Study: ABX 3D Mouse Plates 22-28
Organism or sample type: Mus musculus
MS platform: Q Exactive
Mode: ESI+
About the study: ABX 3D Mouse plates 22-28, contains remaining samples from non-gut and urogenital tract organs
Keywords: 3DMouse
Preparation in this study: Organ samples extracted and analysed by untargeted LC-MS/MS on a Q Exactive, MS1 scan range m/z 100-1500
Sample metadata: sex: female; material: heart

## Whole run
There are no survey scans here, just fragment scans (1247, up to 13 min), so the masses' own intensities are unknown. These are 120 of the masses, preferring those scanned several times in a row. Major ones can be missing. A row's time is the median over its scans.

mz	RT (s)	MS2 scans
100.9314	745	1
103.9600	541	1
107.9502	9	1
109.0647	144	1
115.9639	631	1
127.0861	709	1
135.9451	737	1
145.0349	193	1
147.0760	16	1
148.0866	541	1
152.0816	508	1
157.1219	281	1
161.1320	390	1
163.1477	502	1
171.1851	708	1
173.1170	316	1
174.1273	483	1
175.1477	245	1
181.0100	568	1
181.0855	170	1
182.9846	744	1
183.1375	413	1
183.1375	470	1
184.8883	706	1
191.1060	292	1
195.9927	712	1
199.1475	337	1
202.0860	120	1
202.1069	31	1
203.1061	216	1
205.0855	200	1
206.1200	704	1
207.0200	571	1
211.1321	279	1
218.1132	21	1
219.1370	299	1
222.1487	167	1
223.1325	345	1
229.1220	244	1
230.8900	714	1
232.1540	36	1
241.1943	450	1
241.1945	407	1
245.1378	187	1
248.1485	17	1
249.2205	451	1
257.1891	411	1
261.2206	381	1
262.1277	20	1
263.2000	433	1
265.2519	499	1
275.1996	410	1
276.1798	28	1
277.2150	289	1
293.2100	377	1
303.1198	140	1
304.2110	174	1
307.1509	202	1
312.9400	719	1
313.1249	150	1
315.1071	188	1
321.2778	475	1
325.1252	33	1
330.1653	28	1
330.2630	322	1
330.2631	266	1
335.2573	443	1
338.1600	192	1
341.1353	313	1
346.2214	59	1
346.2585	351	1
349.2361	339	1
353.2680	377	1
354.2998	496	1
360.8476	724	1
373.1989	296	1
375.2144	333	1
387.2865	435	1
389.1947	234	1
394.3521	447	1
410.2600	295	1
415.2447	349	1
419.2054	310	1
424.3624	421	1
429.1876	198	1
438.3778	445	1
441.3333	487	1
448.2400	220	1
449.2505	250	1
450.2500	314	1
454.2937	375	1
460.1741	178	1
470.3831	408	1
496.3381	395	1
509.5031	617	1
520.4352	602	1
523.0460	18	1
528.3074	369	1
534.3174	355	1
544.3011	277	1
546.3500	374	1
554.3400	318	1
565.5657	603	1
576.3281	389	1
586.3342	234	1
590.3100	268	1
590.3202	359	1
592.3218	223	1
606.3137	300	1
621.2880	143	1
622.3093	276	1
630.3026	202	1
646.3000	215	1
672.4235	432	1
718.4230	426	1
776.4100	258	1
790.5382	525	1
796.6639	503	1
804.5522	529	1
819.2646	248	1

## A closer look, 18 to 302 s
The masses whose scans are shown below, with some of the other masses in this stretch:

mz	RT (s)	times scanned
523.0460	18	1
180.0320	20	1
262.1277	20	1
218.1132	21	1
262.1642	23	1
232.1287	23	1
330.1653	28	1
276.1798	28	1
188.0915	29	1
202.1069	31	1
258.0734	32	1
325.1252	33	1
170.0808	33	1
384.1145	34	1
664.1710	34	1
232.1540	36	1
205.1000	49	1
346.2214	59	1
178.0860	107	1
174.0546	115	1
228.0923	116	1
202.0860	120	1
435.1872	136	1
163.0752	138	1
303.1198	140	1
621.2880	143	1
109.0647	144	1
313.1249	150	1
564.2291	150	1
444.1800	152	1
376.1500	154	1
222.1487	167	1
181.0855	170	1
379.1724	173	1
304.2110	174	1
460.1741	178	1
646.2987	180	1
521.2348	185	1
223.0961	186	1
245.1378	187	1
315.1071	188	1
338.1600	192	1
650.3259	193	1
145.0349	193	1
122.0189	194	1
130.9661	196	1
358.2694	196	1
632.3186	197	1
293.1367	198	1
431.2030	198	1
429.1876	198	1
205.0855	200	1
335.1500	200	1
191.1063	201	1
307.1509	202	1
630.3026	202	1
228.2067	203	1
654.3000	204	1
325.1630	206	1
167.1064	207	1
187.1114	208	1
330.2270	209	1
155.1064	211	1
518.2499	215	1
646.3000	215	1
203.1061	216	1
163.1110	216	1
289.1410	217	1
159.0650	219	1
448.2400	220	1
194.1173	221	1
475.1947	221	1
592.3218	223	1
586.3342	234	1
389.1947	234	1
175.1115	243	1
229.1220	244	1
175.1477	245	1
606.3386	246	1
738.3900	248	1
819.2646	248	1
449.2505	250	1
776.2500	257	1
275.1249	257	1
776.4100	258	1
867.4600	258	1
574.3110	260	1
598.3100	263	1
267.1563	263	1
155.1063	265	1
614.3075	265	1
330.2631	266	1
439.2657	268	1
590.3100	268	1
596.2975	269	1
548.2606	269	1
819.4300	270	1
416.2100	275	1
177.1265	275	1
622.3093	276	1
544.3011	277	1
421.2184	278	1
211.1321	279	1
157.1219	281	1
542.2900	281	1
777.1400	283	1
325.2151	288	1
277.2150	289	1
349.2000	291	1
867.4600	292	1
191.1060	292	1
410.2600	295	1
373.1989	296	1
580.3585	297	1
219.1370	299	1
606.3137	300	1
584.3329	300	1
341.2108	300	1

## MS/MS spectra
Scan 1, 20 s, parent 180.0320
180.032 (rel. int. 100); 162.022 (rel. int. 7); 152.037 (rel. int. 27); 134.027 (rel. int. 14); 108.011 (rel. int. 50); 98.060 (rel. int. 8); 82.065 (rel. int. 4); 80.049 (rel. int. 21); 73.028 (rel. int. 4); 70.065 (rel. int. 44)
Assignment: Ion formula C5H10NO4S+; adduct and structure open. Confidence 0.99.
Peak assignments: 70.065 C4H8N+; 73.028 C3H5O2+; 80.049 C5H6N+; 82.065 C5H8N+; 98.060 C5H8NO+; 108.011 C2H6NO2S+; 134.027 C4H8NO2S+; 152.037 C4H10NO3S+; 162.022 C5H8NO3S+; 180.032 C5H10NO4S+ (precursor)

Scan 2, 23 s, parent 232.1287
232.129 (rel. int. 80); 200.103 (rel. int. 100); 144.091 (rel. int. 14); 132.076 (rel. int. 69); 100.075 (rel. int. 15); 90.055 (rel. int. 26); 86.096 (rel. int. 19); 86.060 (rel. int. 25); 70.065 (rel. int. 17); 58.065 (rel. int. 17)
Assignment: C9H18N3O4+; most likely C9H17N3O4 as [M+H]+. No structure assigned. Confidence 0.82. Likely class: Carboxylic acids and derivatives.
Peak assignments: 58.065 C3H8N+; 70.065 C4H8N+; 86.060 C4H8NO+; 86.096 C5H12N+; 90.055 C3H8NO2+; 100.075 C5H10NO+; 132.076 C4H10N3O2+; 200.103 C8H14N3O3+; 232.129 C9H18N3O4+ (precursor)

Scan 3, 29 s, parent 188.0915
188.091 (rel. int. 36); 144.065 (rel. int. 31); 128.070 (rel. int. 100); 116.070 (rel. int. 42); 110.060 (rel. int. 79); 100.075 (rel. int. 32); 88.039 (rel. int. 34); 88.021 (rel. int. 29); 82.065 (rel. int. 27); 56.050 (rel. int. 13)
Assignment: Ion formula C8H14NO4+; adduct and structure open. Confidence 0.99.
Peak assignments: 56.050 C3H6N+; 82.065 C5H8N+; 88.039 C3H6NO2+; 100.075 C5H10NO+; 110.060 C6H8NO+; 116.070 C5H10NO2+; 128.070 C6H10NO2+; 144.065 C6H10NO3+; 188.091 C8H14NO4+ (precursor)

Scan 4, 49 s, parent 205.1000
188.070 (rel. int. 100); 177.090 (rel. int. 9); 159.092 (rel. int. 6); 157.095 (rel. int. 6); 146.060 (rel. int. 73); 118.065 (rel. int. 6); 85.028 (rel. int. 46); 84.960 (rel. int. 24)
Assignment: By mass alone: 85.028 C4H5O2+.

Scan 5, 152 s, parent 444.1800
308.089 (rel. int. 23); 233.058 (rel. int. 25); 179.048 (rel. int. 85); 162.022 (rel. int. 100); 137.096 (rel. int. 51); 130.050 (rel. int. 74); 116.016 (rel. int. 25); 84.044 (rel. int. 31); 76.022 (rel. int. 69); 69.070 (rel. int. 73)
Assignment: C19H30N3O7S+; most likely C19H29N3O7S as [M+H]+. No structure assigned. Confidence 0.97.
Chance of each structure for C19H29N3O7S [M+H]+: CCCCC=CC=CC(=O)NC(CCC(=O)NC(CS)C(=O)NCC(=O)O)C(=O)O (in silico): 18%; not listed: 82%
Peak assignments: 69.070 C5H9+; 76.022 C2H6NS+; 84.044 C4H6NO+; 116.016 C4H6NOS+; 130.050 C5H8NO3+; 137.096 C9H13O+; 162.022 C5H8NO3S+; 308.089 C15H16O7+•

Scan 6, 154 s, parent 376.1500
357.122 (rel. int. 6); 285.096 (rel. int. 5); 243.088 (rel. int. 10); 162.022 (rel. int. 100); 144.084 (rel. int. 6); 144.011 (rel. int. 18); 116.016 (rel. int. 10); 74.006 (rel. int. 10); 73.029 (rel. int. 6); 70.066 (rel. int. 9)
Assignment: By mass alone: 73.029 C3H5O2+, 70.066 C4H8N+.

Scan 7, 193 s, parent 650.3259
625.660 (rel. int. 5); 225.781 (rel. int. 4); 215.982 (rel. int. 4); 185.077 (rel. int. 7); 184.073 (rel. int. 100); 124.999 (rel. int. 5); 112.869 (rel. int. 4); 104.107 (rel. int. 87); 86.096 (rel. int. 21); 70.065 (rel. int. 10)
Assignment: Best ion formula, uncertain: C30H53NO12P+. Confidence 0.81.
Peak assignments: 70.065 C4H8N+; 86.096 C5H12N+; 104.107 C5H14NO+; 124.999 C2H6O4P+; 184.073 C5H15NO4P+

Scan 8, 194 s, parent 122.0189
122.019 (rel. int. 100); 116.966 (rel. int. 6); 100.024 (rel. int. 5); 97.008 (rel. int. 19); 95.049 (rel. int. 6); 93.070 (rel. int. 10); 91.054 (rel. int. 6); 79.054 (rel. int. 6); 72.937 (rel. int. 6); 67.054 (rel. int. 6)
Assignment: Probably not a sample metabolite as such: magnesium adduct ion, MgC3H7O2Na+. This scan alone may not settle the call. Confidence 0.71.

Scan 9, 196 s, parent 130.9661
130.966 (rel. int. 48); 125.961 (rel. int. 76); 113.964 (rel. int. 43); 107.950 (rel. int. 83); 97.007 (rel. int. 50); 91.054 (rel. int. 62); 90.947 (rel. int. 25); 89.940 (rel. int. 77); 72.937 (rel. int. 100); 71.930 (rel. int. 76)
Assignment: Probably not a sample metabolite as such: iron adduct ion, FeC2H5NO2+. Confidence 0.97.

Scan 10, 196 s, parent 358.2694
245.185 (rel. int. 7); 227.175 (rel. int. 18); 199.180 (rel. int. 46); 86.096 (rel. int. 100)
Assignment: C18H36N3O4+; most likely C18H35N3O4 as [M+H]+. No structure assigned. Confidence 0.99.
Chance of each structure for C18H35N3O4 [M+H]+: Leu-leu-leu, CC(C)CC(N)C(=O)NC(CC(C)C)C(=O)NC(CC(C)C)C(=O)O: 15%; Ile-Ile-Ile, CCC(C)C(N)C(=O)NC(C(=O)NC(C(=O)O)C(C)CC)C(C)CC: 4%; not listed: 81%
Peak assignments: 86.096 C5H12N+; 199.180 C11H23N2O+; 227.175 C12H23N2O2+; 245.185 C12H25N2O3+

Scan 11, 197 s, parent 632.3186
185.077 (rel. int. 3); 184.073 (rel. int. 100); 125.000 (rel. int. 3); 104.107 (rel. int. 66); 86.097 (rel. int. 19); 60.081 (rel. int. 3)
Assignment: Best ion formula, uncertain: C30H51NO11P+. Another ion of the same compound would help confirm this. Confidence 0.73.
Peak assignments: 86.097 C5H12N+; 104.107 C5H14NO+; 184.073 C5H15NO4P+

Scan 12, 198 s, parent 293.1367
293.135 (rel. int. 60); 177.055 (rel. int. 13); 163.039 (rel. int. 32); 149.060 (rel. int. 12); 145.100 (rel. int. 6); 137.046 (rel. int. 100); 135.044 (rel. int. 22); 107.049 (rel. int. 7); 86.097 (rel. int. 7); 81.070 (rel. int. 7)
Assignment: By mass alone: 137.046 C5H5N4O+, 107.049 C7H7O+, 86.097 C5H12N+, 81.070 C6H9+.

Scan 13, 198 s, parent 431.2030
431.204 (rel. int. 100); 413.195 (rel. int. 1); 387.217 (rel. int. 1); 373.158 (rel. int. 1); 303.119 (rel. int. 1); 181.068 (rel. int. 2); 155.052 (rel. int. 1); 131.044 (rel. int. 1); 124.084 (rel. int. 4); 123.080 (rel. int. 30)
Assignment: By mass alone: 123.080 C8H11O+. Candidate ion formulas, none certain: C28H31O2S+, score 0.10.

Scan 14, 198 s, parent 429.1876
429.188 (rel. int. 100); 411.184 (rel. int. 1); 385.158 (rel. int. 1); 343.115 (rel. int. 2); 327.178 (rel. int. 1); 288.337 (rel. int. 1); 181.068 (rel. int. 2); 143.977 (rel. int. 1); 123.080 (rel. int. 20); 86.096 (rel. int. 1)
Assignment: Best ion formula, uncertain: C22H30NaO7+. Confidence 0.59.
Peak assignments: 123.080 C8H11O+; 343.115 C17H20NaO6+; 429.188 C22H30NaO7+ (precursor)

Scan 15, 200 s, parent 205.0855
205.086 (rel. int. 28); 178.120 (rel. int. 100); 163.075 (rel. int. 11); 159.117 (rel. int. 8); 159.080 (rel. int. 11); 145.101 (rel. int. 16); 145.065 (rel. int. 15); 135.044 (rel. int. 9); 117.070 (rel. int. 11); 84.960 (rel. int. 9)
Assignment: Best ion formula, uncertain: C12H13O3+.

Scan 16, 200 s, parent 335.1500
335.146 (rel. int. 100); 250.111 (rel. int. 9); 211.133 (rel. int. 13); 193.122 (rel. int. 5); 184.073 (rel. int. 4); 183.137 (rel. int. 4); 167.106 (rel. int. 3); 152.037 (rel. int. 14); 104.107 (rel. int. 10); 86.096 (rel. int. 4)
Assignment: By mass alone: 104.107 C5H14NO+, 86.096 C5H12N+. Commonly read as 104.107 (choline), though other structures fit.

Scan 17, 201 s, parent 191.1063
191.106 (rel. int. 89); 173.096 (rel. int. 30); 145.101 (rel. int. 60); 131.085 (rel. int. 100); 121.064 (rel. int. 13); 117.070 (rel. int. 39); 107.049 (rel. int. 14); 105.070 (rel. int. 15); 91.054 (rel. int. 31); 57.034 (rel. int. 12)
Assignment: Ion formula C12H15O2+; adduct and structure open. This scan alone may not settle the call. Confidence 0.96.
Peak assignments: 57.034 C3H5O+; 91.054 C7H7+; 105.070 C8H9+; 107.049 C7H7O+; 117.070 C9H9+; 121.064 C8H9O+; 131.085 C10H11+; 145.101 C11H13+; 173.096 C12H13O+; 191.106 C12H15O2+ (precursor)

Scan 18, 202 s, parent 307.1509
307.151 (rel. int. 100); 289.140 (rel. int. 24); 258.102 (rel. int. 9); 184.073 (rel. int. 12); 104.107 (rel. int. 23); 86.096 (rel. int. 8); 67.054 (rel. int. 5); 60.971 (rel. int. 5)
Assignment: Neutral losses: H2O to 289.140. By mass alone: 104.107 C5H14NO+, 86.096 C5H12N+, 67.054 C5H7+. Commonly read as 104.107 (choline), though other structures fit.

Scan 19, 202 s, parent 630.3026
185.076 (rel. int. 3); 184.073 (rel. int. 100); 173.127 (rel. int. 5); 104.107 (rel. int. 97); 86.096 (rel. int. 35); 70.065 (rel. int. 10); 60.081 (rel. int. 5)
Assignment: By mass alone: 104.107 C5H14NO+, 86.096 C5H12N+, 70.065 C4H8N+. Commonly read as 104.107 (choline), though other structures fit.

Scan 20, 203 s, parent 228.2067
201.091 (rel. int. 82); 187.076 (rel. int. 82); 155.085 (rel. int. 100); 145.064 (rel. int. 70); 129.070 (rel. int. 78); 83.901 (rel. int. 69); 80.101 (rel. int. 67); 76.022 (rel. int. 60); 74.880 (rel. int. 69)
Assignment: Best ion formula, uncertain: C12H26N3O+. This scan alone may not settle the call.

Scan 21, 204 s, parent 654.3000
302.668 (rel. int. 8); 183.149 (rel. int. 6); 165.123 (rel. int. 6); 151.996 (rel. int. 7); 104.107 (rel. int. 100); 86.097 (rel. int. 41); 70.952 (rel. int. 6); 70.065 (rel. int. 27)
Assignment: By mass alone: 165.123 C6H17N2O3+, 104.107 C5H14NO+, 86.097 C5H12N+, 70.065 C4H8N+. Commonly read as 104.107 (choline), 86.097 (leucine or isoleucine immonium), 70.065 (proline immonium), though other structures fit. Candidate ion formulas, none certain: C34H44N3O10+, score 0.17.

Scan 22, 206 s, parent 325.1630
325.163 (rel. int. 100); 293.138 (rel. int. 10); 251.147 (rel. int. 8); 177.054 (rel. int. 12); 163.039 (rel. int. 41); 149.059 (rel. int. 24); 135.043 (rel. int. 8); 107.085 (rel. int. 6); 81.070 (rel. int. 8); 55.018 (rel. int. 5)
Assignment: Neutral losses: CH4O to 293.138. By mass alone: 107.085 C8H11+, 81.070 C6H9+, 55.018 C3H3O+. Candidate ion formulas, none certain: C17H25O6+, score 0.48.

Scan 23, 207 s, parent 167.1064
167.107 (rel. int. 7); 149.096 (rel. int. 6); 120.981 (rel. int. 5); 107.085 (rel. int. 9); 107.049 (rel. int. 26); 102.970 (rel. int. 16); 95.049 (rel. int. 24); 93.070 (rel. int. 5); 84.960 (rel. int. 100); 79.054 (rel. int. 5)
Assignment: Ion formula C10H15O2+; adduct and structure open. Much of the strong signal is not assigned to this ion.

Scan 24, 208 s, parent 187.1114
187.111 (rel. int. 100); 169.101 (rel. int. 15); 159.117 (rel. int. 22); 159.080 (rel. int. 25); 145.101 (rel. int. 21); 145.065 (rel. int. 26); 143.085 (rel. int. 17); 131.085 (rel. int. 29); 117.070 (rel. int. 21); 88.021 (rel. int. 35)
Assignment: Ion formula C13H15O+; adduct and structure open. Confidence 0.99.
Peak assignments: 117.070 C9H9+; 131.085 C10H11+; 143.085 C11H11+; 145.065 C10H9O+; 145.101 C11H13+; 159.080 C11H11O+; 159.117 C12H15+; 169.101 C13H13+; 187.111 C13H15O+ (precursor)

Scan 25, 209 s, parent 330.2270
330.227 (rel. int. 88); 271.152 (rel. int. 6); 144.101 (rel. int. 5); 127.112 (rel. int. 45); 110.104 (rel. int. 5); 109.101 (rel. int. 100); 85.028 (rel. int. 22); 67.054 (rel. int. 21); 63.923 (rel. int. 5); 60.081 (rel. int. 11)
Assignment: C17H32NO5+; most likely C17H31NO5 as [M+H]+. No structure assigned. Confidence 0.90.
Peak assignments: 60.081 C3H10N+; 67.054 C5H7+; 85.028 C4H5O2+; 109.101 C8H13+; 127.112 C8H15O+; 144.101 C7H14NO2+; 330.227 C17H32NO5+ (precursor)

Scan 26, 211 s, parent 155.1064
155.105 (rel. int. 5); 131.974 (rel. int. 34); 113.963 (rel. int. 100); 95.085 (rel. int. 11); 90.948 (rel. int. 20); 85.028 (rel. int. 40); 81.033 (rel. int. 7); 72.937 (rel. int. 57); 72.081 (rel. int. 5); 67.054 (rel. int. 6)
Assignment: C9H15O2+; most likely C9H14O2 as [M+H]+. No structure assigned. Much of the strong signal is not assigned to this ion.

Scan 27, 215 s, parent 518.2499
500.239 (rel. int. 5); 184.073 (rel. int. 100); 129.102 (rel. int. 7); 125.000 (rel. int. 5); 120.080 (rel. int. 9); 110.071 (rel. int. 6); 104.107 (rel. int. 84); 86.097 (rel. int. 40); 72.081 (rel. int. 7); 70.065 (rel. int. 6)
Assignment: Best ion formula, uncertain: C24H41NO9P+. Confidence 0.69. Likely class: Glycerophospholipids.
Peak assignments: 70.065 C4H8N+; 72.081 C4H10N+; 86.097 C5H12N+; 104.107 C5H14NO+; 120.080 C8H10N+; 125.000 C2H6O4P+; 184.073 C5H15NO4P+; 500.239 C24H39NO8P+

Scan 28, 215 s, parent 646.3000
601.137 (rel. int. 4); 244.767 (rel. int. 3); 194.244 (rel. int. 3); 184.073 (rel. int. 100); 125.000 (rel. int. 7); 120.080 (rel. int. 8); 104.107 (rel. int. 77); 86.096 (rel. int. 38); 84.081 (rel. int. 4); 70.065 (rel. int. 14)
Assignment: By mass alone: 120.080 C8H10N+, 104.107 C5H14NO+, 86.096 C5H12N+, 70.065 C4H8N+. Commonly read as 104.107 (choline), though other structures fit. Candidate ion formulas, none certain: C32H49NNaO9S+, score 0.45.

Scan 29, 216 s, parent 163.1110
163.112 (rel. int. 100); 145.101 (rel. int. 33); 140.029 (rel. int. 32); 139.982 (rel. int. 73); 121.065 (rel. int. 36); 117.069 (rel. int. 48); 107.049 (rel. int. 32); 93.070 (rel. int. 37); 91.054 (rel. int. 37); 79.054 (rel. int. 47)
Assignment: Ion formula C11H15O+; adduct and structure open. Confidence 0.98.
Peak assignments: 79.054 C6H7+; 91.054 C7H7+; 93.070 C7H9+; 107.049 C7H7O+; 117.069 C9H9+; 121.065 C8H9O+; 145.101 C11H13+; 163.112 C11H15O+ (precursor)

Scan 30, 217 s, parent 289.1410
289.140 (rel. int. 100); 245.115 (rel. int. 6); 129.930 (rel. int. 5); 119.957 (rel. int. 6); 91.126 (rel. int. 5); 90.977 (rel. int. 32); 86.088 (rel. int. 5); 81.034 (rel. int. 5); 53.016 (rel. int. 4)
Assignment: Best ion formula, uncertain: C15H22NaO4+. This scan alone may not settle the call.

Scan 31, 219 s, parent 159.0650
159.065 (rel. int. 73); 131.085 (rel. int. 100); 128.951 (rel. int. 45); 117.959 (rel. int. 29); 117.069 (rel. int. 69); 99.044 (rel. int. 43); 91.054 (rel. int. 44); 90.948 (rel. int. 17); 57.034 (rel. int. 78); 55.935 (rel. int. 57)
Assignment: Ion formula C7H11O4+; adduct and structure open. This scan alone may not settle the call.

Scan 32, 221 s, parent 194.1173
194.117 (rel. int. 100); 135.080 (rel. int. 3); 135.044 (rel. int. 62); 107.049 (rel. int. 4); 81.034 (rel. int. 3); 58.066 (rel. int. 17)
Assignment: Tentatively (4-carboxyphenyl)methyl-trimethylazanium, C[N+](C)(C)Cc1ccc(C(=O)O)cc1 (C11H16NO2, [M]+). Confidence 0.57.
Chance of each structure for C11H16NO2 [M]+: (4-carboxyphenyl)methyl-trimethylazanium, C[N+](C)(C)Cc1ccc(C(=O)O)cc1: 57%; (3-carboxyphenyl)methyl-trimethylazanium, C[N+](C)(C)Cc1cccc(C(=O)O)c1: 6%; not listed: 37%
Peak assignments: 58.066 C3H8N+; 81.034 C5H5O+; 107.049 C7H7O+; 135.044 C8H7O2+; 135.080 C9H11O+; 194.117 C11H16NO2+ (precursor)

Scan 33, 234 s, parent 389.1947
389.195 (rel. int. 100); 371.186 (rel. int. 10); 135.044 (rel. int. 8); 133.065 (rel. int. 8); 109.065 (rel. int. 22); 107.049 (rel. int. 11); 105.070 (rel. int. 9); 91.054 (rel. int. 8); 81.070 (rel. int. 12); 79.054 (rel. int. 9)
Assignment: Ion formula C22H29O6+; adduct and structure open. Confidence 1.00.
Peak assignments: 79.054 C6H7+; 81.070 C6H9+; 91.054 C7H7+; 105.070 C8H9+; 107.049 C7H7O+; 109.065 C7H9O+; 133.065 C9H9O+; 135.044 C8H7O2+; 371.186 C22H27O5+; 389.195 C22H29O6+ (precursor)

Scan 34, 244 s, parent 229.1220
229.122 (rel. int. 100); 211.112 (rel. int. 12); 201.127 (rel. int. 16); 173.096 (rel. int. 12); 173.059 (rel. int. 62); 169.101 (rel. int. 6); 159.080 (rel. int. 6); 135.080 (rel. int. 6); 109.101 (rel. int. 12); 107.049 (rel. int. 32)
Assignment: Ion formula C15H17O2+; adduct and structure open. Confidence 1.00.
Peak assignments: 107.049 C7H7O+; 109.101 C8H13+; 135.080 C9H11O+; 159.080 C11H11O+; 169.101 C13H13+; 173.059 C11H9O2+; 173.096 C12H13O+; 201.127 C14H17O+; 211.112 C15H15O+; 229.122 C15H17O2+ (precursor)

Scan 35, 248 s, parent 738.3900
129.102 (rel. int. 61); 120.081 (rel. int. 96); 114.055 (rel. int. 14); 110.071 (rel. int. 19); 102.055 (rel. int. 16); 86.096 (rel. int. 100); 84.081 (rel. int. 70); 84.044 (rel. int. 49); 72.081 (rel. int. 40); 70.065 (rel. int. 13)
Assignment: By mass alone: 129.102 C6H13N2O+, 120.081 C8H10N+, 114.055 C5H8NO2+, 110.071 C5H8N3+, 102.055 C4H8NO2+, 86.096 C5H12N+, 84.081 C5H10N+, 84.044 C4H6NO+, 72.081 C4H10N+, 70.065 C4H8N+. Commonly read as 120.081 (phenylalanine immonium), 110.071 (histidine immonium), 84.081 (lysine or pipecolate immonium), though other structures fit.

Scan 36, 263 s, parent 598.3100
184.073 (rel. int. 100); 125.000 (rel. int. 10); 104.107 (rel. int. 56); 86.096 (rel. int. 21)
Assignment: Ion formula C28H50NNaO9P+; adduct and structure open. Confidence 0.91. Likely class: Glycerophospholipids. Another ion of the same compound would help confirm this.
Peak assignments: 86.096 C5H12N+; 104.107 C5H14NO+

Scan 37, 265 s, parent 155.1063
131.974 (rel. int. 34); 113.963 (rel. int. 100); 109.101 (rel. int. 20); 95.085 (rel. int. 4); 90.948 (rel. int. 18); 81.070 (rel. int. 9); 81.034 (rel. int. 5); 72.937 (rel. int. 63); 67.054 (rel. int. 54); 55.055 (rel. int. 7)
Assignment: C9H15O2+; most likely C9H14O2 as [M+H]+. No structure assigned. Much of the strong signal is not assigned to this ion.

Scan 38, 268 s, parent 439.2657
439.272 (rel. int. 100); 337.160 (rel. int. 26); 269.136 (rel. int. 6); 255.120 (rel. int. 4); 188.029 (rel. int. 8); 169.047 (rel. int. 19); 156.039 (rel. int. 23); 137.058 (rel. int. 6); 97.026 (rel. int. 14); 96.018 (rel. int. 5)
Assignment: Not annotated.

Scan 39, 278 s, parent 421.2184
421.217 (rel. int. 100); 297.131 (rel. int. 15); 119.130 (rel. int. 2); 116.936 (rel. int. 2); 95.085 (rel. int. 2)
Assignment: Ion formula C21H34NaO7+; adduct and structure open. Confidence 0.92.
Peak assignments: 95.085 C7H11+; 297.131 C13H22NaO6+; 421.217 C21H34NaO7+ (precursor)

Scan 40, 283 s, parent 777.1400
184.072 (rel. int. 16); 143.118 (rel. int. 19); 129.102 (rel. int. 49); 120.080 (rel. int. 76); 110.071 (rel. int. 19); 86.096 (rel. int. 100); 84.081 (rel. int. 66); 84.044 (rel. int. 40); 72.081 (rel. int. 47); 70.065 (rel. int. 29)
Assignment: By mass alone: 143.118 C7H15N2O+, 129.102 C6H13N2O+, 120.080 C8H10N+, 110.071 C5H8N3+, 86.096 C5H12N+, 84.081 C5H10N+, 84.044 C4H6NO+, 72.081 C4H10N+, 70.065 C4H8N+. Commonly read as 120.080 (phenylalanine immonium), 110.071 (histidine immonium), 84.081 (lysine or pipecolate immonium), though other structures fit.

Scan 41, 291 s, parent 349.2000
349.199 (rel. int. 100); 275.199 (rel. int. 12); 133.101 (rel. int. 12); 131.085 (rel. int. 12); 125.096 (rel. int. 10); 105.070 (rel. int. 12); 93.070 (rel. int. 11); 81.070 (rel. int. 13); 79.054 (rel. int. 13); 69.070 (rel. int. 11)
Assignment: Ion formula C20H29O5+; adduct and structure open. Confidence 1.00.
Peak assignments: 69.070 C5H9+; 79.054 C6H7+; 81.070 C6H9+; 93.070 C7H9+; 105.070 C8H9+; 125.096 C8H13O+; 131.085 C10H11+; 133.101 C10H13+; 275.199 C18H27O2+; 349.199 C20H29O5+ (precursor)

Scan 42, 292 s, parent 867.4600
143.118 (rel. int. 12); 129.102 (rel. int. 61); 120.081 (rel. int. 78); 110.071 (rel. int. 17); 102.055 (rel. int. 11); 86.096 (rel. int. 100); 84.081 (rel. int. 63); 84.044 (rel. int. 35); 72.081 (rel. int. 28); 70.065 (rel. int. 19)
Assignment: By mass alone: 143.118 C7H15N2O+, 129.102 C6H13N2O+, 120.081 C8H10N+, 110.071 C5H8N3+, 102.055 C4H8NO2+, 86.096 C5H12N+, 84.081 C5H10N+, 84.044 C4H6NO+, 72.081 C4H10N+, 70.065 C4H8N+. Commonly read as 120.081 (phenylalanine immonium), 110.071 (histidine immonium), 84.081 (lysine or pipecolate immonium), though other structures fit.

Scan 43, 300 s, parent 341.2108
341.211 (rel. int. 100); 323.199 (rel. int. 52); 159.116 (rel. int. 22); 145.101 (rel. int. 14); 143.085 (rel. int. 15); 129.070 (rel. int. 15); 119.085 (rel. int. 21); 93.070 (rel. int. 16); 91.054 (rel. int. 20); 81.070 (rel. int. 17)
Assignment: Ion formula C22H29O3+; adduct and structure open. Confidence 0.99.
Peak assignments: 81.070 C6H9+; 91.054 C7H7+; 93.070 C7H9+; 119.085 C9H11+; 129.070 C10H9+; 143.085 C11H11+; 145.101 C11H13+; 159.116 C12H15+; 323.199 C22H27O2+; 341.211 C22H29O3+ (precursor)

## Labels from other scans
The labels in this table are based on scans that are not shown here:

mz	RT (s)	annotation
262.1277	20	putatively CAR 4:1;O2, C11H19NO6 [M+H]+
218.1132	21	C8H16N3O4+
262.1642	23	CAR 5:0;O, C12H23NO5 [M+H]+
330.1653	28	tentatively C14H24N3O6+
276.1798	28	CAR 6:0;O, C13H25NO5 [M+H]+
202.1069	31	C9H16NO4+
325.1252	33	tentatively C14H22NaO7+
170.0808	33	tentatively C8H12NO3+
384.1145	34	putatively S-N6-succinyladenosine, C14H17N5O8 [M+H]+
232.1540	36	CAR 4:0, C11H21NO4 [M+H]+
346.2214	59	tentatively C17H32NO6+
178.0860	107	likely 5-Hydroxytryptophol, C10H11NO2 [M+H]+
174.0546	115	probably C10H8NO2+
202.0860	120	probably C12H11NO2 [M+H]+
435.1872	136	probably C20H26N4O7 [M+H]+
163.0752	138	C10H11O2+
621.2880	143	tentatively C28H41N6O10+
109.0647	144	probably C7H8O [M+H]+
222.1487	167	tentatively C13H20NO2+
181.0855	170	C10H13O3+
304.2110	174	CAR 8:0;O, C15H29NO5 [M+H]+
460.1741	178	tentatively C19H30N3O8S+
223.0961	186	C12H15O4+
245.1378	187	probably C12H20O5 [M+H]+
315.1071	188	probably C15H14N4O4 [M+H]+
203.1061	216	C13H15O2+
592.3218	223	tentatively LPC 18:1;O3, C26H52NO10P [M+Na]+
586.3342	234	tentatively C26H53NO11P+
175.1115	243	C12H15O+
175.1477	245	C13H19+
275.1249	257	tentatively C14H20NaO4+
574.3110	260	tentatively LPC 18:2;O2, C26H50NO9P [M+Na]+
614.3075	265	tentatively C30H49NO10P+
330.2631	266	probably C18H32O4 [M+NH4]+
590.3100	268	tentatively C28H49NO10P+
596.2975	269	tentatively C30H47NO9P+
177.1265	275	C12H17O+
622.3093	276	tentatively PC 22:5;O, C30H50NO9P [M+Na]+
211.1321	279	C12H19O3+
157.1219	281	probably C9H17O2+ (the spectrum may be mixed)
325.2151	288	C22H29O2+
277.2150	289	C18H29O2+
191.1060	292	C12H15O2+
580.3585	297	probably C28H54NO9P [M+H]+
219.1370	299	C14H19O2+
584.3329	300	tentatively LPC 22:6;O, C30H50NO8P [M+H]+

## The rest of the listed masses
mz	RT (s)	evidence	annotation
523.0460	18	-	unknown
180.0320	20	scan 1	C5H10NO4S+
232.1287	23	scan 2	probably C9H17N3O4 [M+H]+
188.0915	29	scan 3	C8H14NO4+
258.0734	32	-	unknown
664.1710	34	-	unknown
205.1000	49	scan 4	unknown
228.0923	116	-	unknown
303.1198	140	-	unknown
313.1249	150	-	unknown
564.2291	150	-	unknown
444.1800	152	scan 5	probably C19H29N3O7S [M+H]+
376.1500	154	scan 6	unknown
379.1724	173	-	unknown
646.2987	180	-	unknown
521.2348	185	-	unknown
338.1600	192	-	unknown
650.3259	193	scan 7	tentatively C30H53NO12P+
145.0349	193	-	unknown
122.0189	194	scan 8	probably a magnesium adduct ion
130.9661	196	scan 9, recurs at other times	probably an iron adduct ion (perhaps background, or a peak's tail)
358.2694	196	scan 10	probably C18H35N3O4 [M+H]+
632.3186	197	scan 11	tentatively C30H51NO11P+
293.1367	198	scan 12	unknown
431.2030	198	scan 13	unknown
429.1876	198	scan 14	tentatively C22H30NaO7+
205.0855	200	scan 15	tentatively C12H13O3+
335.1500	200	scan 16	unknown
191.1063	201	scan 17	probably C12H15O2+
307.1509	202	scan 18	unknown
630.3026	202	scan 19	unknown
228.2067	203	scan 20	tentatively C12H26N3O+
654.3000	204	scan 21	unknown
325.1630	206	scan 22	unknown
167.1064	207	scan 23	probably C10H15O2+ (the spectrum may be mixed)
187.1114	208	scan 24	C13H15O+
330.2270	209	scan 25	probably C17H31NO5 [M+H]+
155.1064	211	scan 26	probably C9H14O2 [M+H]+ (the spectrum may be mixed)
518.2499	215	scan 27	tentatively C24H41NO9P+
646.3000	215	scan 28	unknown
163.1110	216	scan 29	C11H15O+
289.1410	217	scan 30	tentatively C15H22NaO4+
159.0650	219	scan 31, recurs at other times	probably C7H11O4+ (perhaps background, or a peak's tail)
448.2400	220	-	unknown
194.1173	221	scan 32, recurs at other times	tentatively (4-carboxyphenyl)methyl-trimethylazanium, C11H16NO2 [M]+, usually a lab contaminant (perhaps background, or a peak's tail)
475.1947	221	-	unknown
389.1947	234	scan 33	C22H29O6+
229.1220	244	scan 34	C15H17O2+
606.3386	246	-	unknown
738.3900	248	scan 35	unknown
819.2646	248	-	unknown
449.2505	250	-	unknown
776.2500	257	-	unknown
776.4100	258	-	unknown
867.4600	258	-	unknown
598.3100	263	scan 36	probably C28H50NNaO9P+
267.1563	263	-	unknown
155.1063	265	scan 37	probably C9H14O2 [M+H]+ (the spectrum may be mixed)
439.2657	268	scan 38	unknown
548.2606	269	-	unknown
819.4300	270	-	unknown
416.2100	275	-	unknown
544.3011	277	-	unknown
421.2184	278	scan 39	C21H34NaO7+
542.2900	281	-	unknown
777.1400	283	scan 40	unknown
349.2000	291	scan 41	C20H29O5+
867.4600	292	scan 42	unknown
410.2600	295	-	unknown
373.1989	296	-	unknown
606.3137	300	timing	probably [M+Na]+ of the molecule that gives 584.3329 (tentatively LPC 22:6;O)
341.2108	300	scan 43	C22H29O3+

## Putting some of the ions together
- At 300 s, 2 masses probably come from one molecule, tentatively LPC 22:6;O (C30H50NO8P): 584.3329 [M+H]+ and 606.3137 [M+Na]+.